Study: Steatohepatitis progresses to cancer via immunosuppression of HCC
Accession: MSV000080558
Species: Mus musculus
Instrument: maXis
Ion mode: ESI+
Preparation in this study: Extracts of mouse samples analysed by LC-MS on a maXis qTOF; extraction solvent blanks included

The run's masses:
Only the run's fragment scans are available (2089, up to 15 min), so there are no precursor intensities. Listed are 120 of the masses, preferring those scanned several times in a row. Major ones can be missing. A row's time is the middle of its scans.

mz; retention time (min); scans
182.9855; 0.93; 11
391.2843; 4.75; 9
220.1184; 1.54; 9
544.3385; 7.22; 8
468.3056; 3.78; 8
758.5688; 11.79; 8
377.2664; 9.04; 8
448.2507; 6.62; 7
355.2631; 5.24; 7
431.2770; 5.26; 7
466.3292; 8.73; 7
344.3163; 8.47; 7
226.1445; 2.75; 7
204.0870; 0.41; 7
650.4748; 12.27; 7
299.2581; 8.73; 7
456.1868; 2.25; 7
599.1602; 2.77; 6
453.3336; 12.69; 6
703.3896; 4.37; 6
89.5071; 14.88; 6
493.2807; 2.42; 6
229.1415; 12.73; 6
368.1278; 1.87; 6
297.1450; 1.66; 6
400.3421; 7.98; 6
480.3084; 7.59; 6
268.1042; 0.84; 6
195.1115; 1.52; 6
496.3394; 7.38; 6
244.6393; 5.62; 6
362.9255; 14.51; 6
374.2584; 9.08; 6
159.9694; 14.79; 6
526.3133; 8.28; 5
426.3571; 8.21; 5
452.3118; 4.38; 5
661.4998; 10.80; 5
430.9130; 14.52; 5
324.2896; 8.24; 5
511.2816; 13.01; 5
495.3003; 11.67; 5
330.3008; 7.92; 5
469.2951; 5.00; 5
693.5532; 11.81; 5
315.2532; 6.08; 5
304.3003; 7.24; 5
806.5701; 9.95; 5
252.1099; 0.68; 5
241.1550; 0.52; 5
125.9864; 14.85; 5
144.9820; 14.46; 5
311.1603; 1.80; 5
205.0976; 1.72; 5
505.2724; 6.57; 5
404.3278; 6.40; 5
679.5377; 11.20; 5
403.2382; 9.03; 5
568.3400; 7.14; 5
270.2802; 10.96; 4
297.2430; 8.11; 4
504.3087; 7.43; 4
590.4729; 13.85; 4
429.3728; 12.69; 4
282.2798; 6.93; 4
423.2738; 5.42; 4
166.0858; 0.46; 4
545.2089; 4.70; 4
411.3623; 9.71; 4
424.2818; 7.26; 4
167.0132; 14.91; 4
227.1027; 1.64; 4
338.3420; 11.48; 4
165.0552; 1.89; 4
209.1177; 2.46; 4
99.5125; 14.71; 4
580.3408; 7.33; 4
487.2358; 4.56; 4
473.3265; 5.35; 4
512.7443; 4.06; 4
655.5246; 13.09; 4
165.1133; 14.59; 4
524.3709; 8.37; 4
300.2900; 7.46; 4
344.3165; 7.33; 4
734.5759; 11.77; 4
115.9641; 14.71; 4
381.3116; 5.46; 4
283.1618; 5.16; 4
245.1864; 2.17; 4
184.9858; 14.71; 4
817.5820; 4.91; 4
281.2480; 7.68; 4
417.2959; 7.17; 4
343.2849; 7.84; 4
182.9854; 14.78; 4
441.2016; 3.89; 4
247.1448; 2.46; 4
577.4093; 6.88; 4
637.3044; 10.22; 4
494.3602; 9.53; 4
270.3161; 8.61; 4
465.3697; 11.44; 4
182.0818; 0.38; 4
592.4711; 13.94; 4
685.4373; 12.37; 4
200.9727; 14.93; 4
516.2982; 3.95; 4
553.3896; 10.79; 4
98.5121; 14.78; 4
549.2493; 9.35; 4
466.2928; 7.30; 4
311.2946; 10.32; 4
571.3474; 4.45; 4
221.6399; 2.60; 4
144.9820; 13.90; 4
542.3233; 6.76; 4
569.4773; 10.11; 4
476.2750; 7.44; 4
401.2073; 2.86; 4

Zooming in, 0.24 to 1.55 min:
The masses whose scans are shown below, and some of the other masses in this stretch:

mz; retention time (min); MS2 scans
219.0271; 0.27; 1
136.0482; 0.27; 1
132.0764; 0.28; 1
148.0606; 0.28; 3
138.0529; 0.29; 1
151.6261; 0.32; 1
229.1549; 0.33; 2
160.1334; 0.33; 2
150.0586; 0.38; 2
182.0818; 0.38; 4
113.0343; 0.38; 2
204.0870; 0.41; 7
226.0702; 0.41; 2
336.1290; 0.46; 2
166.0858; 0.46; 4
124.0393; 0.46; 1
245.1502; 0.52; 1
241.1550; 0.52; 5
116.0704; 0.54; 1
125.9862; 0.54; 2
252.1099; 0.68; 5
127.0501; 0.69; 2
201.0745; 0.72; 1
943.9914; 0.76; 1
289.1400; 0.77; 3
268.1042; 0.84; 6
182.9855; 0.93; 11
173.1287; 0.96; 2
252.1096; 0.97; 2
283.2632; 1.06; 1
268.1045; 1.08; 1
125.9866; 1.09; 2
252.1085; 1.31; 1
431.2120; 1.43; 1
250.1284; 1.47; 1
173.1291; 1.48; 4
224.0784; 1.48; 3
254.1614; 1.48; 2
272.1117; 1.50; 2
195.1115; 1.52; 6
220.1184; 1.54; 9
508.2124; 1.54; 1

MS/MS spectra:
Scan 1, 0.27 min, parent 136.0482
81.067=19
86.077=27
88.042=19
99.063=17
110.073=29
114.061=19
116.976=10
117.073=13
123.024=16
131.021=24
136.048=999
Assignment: Tentative composition C4H7N3NaO+. This ion alone may not settle the call.

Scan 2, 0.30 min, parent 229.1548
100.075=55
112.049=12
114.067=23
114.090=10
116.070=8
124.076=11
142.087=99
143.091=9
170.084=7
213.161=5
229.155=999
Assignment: Likely formula C11H20N2O3 ([M+H]+, ion C11H21N2O3+).
Fragment ions:
  100.075 C5H10NO+
  114.090 C6H12NO+
  116.070 C5H10NO2+
  124.076 C7H10NO+
  142.087 C7H12NO2+ loss of C4H9NO
  229.155 precursor

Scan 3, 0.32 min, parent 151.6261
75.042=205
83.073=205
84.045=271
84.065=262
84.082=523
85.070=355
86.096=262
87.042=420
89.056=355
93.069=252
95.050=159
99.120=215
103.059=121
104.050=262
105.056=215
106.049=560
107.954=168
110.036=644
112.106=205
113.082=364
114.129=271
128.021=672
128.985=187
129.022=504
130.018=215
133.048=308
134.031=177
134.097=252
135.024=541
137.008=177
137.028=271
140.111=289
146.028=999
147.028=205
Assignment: No confident match or formula.

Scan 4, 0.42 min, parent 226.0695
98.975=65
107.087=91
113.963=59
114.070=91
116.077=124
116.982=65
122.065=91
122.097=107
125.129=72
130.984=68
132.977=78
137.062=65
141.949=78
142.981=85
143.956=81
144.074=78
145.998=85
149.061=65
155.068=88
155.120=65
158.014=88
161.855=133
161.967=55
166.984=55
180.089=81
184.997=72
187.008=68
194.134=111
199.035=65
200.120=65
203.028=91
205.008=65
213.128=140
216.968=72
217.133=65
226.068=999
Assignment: Tentative composition C8H13NNaO5+. This ion alone may not settle the call.

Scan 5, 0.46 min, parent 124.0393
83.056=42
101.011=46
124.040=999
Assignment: The ion is C6H6NO2+. This scan alone may not settle the call.

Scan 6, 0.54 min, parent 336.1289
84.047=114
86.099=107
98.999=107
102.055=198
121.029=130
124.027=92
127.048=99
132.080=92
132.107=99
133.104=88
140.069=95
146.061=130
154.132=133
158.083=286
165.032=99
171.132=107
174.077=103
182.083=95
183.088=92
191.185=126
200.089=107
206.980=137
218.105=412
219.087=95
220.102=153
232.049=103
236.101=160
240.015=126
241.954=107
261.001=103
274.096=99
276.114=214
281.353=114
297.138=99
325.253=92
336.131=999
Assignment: Precursor loses C6H10O5 to 174.077. By mass alone: 102.055 C4H8NO2+.

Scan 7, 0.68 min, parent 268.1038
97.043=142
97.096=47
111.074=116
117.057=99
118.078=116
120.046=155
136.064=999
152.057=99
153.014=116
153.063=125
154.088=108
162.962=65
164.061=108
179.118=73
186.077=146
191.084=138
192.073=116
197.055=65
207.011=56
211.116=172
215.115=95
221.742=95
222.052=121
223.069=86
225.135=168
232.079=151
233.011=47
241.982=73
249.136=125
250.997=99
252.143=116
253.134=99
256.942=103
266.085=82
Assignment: [M+H]+ of C10H13N5O4; a weak lead is Adenosine, Nc1ncnc2c1ncn2C1OC(CO)C(O)C1O or something close to it. This scan alone may not settle the call.
Structure candidates for C10H13N5O4 [M+H]+, most likely first:
  Adenosine, Nc1ncnc2c1ncn2C1OC(CO)C(O)C1O, p=0.18
  2-(6-aminopurin-9-yl)oxane-3,4,5-triol, Nc1ncnc2c1ncn2C1OCC(O)C(O)C1O, p=0.03
  not listed, p=0.79
Fragment ions:
  120.046 C7H6NO+
  152.057 C5H6N5O+
  154.088 C8H12NO2+
  197.055 C8H9N2O4+ loss of C2H5N3
  222.052 C9H8N3O4+ loss of CH6N2

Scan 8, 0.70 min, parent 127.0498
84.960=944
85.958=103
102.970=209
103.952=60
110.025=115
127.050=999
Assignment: The ion is C5H7N2O2+. This scan alone may not settle the call. Much of the strong signal is not assigned to this ion.

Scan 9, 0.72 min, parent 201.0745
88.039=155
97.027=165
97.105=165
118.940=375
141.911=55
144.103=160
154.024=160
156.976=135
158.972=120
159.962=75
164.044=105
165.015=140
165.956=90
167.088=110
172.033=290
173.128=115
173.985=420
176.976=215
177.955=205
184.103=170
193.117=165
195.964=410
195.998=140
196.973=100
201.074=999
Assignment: Tentative composition C7H14NaO5+. This ion alone may not settle the call. Much of the strong signal is not assigned to this ion.

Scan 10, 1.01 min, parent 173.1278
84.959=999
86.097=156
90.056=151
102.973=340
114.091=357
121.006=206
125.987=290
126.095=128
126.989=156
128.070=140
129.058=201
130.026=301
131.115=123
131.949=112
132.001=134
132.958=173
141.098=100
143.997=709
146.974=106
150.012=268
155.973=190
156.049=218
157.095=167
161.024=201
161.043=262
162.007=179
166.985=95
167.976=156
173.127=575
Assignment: Precursor loses C2H7N to 128.070. By mass alone: 90.056 C3H8NO2+, 86.097 C5H12N+.

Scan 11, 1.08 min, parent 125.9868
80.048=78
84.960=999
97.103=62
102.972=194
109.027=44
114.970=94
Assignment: Reads as calcium adduct ion (CaC3H4NO2+).

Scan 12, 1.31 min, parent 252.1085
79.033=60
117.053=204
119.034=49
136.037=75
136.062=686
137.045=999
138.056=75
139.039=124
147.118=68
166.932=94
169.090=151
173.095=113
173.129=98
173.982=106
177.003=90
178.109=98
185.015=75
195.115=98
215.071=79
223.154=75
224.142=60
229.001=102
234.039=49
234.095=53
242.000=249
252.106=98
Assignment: Likely formula C10H13N5O3 ([M+H]+, ion C10H14N5O3+). Class: Imidazopyrimidines.
Structure candidates for C10H13N5O3 [M+H]+, most likely first:
  cordycepin, Nc1ncnc2c1ncn2C1OC(CO)CC1O, p=0.11
  Deoxyadenosine, Nc1ncnc2c1ncn2C1CC(O)C(CO)O1, p=0.10
  Oxetanocin A, Nc1ncnc2c1ncn2C1OC(CO)C1CO, p=0.08
  5'-deoxyadenosine, CC1OC(n2cnc3c(N)ncnc32)C(O)C1O, p=0.05
  Nc1ncnc2c1ncn2C1OCC(CO)C1O, p=0.04
  not listed, p=0.62
Fragment ions:
  119.034 C5H3N4+
  136.062 C5H6N5+
  137.045 C5H5N4O+
  138.056 C7H8NO2+
  139.039 C7H7O3+
  178.109 C8H12N5+ loss of C2H2O3

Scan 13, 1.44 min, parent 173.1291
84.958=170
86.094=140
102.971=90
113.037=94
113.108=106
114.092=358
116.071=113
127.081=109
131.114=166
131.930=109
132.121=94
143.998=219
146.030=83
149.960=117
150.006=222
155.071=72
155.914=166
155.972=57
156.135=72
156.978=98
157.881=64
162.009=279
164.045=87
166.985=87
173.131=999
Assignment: Precursor loses C2H4O2 to 113.108. By mass alone: 116.071 C5H10NO2+, 113.108 C6H13N2+.

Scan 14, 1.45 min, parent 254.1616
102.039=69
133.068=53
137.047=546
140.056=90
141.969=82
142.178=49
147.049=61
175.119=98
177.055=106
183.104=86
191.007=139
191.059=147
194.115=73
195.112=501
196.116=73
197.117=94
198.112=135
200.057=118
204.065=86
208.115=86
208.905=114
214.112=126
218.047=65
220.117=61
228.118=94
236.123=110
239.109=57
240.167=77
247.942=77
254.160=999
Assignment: The ion is C11H20N5O2+. This scan alone may not settle the call.

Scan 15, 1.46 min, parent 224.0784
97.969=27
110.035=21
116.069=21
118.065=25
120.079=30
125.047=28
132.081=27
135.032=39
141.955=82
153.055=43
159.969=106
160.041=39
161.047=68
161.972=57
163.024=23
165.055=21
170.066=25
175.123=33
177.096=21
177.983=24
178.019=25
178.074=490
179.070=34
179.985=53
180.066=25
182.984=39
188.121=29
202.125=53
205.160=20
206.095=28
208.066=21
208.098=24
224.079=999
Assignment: Likely formula C8H9N5O3 ([M+H]+, ion C8H10N5O3+). This scan alone may not settle the call.
Structure candidates for C8H9N5O3 [M+H]+, most likely first:
  2-[(6-oxo-1,7-dihydropurin-2-yl)amino]propanoic acid, CC(Nc1nc2nc[nH]c2c(=O)[nH]1)C(=O)O, p=0.37
  not listed, p=0.63
Fragment ions:
  110.035 C4H4N3O+
  161.047 C7H5N4O+ loss of CH5NO2
  170.066 C5H8N5O2+ loss of C3H2O
  178.074 C7H8N5O+ loss of CH2O2
  224.079 precursor

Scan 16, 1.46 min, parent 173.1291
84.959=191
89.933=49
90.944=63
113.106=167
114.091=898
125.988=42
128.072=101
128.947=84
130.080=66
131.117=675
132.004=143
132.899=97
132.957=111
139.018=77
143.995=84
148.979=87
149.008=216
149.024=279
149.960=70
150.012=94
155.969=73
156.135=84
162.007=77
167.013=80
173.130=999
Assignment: Likely formula C8H16N2O2 ([M+H]+, ion C8H17N2O2+).
Structure candidates for C8H16N2O2 [M+H]+, most likely first:
  CCNC(=O)CCCNC(C)=O (in silico), p=0.09
  N-(4-acetamidobutyl)acetamide, CC(=O)NCCCCNC(C)=O, p=0.05
  not listed, p=0.86
Fragment ions:
  113.106 C6H13N2+ loss of C2H4O2
  114.091 C6H12NO+ loss of C2H5NO
  131.117 C6H15N2O+ loss of C2H2O
  173.130 precursor

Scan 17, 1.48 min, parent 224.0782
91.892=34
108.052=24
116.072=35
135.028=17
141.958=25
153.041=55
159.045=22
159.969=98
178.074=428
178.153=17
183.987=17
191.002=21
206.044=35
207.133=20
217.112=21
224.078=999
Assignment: Tentative composition C8H10N5O3+.

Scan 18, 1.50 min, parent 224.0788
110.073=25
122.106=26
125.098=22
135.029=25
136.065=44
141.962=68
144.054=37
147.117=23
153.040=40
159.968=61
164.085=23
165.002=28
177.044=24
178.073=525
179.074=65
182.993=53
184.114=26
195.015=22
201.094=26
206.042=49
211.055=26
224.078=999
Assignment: Likely formula C8H9N5O3 ([M+H]+, ion C8H10N5O3+). This scan alone may not settle the call.
Structure candidates for C8H9N5O3 [M+H]+, most likely first:
  2-[(6-oxo-1,7-dihydropurin-2-yl)amino]propanoic acid, CC(Nc1nc2nc[nH]c2c(=O)[nH]1)C(=O)O, p=0.37
  not listed, p=0.63
Fragment ions:
  135.029 C5H3N4O+ loss of C3H7NO2
  153.040 C5H5N4O2+ loss of C3H5NO
  178.073 C7H8N5O+ loss of CH2O2
  224.078 precursor

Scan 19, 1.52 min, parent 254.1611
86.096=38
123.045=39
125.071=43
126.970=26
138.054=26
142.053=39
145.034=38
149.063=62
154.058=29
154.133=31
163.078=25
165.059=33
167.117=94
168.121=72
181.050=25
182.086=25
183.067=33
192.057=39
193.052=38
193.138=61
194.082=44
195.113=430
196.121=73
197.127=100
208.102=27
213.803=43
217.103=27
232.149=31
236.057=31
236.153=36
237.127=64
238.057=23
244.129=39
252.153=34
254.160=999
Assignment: [M+H]+ of C11H19N5O2; a weak lead is Verpacamide A, NC(N)=NCCCC1NC(=O)C2CCCN2C1=O or something close to it. Class: Carboxylic acids and derivatives. This scan alone may not settle the call.
Fragment ions:
  86.096 C5H12N+
  123.045 C7H7O2+
  125.071 C6H9N2O+
  138.054 C7H8NO2+
  154.133 C8H16N3+
  167.117 C9H15N2O+ loss of C2H5N3O
  195.113 C10H15N2O2+ loss of CH5N3
  197.127 C10H17N2O2+ loss of CH3N3
  236.153 C11H18N5O+ loss of H2O
  254.160 precursor

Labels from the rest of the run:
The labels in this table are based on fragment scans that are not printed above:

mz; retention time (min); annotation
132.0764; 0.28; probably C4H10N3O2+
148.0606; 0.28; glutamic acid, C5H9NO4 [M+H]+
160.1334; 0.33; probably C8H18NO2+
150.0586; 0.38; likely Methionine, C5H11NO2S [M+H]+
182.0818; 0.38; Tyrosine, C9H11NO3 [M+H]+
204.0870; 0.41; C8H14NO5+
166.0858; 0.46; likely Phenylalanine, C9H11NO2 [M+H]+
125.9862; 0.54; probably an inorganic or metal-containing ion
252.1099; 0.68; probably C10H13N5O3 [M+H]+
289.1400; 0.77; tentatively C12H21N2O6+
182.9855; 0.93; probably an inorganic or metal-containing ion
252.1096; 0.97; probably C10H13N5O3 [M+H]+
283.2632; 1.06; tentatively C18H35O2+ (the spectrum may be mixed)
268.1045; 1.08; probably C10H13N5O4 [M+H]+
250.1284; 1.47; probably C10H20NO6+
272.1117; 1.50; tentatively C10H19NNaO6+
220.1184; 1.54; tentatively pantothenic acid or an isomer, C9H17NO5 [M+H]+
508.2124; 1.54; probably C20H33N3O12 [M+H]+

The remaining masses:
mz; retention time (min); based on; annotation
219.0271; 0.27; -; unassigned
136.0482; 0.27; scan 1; tentatively C4H7N3NaO+
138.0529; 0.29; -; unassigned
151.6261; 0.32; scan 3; unassigned
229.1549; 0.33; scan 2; probably C11H20N2O3 [M+H]+
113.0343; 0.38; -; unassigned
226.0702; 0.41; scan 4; tentatively C8H13NNaO5+
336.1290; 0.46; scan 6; unassigned
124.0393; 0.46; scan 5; probably C6H6NO2+
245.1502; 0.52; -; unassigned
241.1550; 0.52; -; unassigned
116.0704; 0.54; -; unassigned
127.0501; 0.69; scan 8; probably C5H7N2O2+ (the spectrum may be mixed)
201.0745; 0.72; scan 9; tentatively C7H14NaO5+ (the spectrum may be mixed)
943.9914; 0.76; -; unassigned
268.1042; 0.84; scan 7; tentatively Adenosine or an isomer, C10H13N5O4 [M+H]+
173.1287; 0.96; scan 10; unassigned
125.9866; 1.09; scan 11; probably a calcium adduct ion
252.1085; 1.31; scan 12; probably C10H13N5O3 [M+H]+
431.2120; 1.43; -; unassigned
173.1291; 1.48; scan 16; probably C8H16N2O2 [M+H]+
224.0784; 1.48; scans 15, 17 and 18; probably C8H9N5O3 [M+H]+
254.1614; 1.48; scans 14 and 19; tentatively Verpacamide A or an isomer, C11H19N5O2 [M+H]+
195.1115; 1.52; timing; probably [M+Na]+ of the molecule that gives 173.1291 (C8H16N2O2)

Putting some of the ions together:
- At 1.48 min, 2 masses probably come from one molecule, C8H16N2O2: 173.1291 [M+H]+ and 195.1115 [M+Na]+.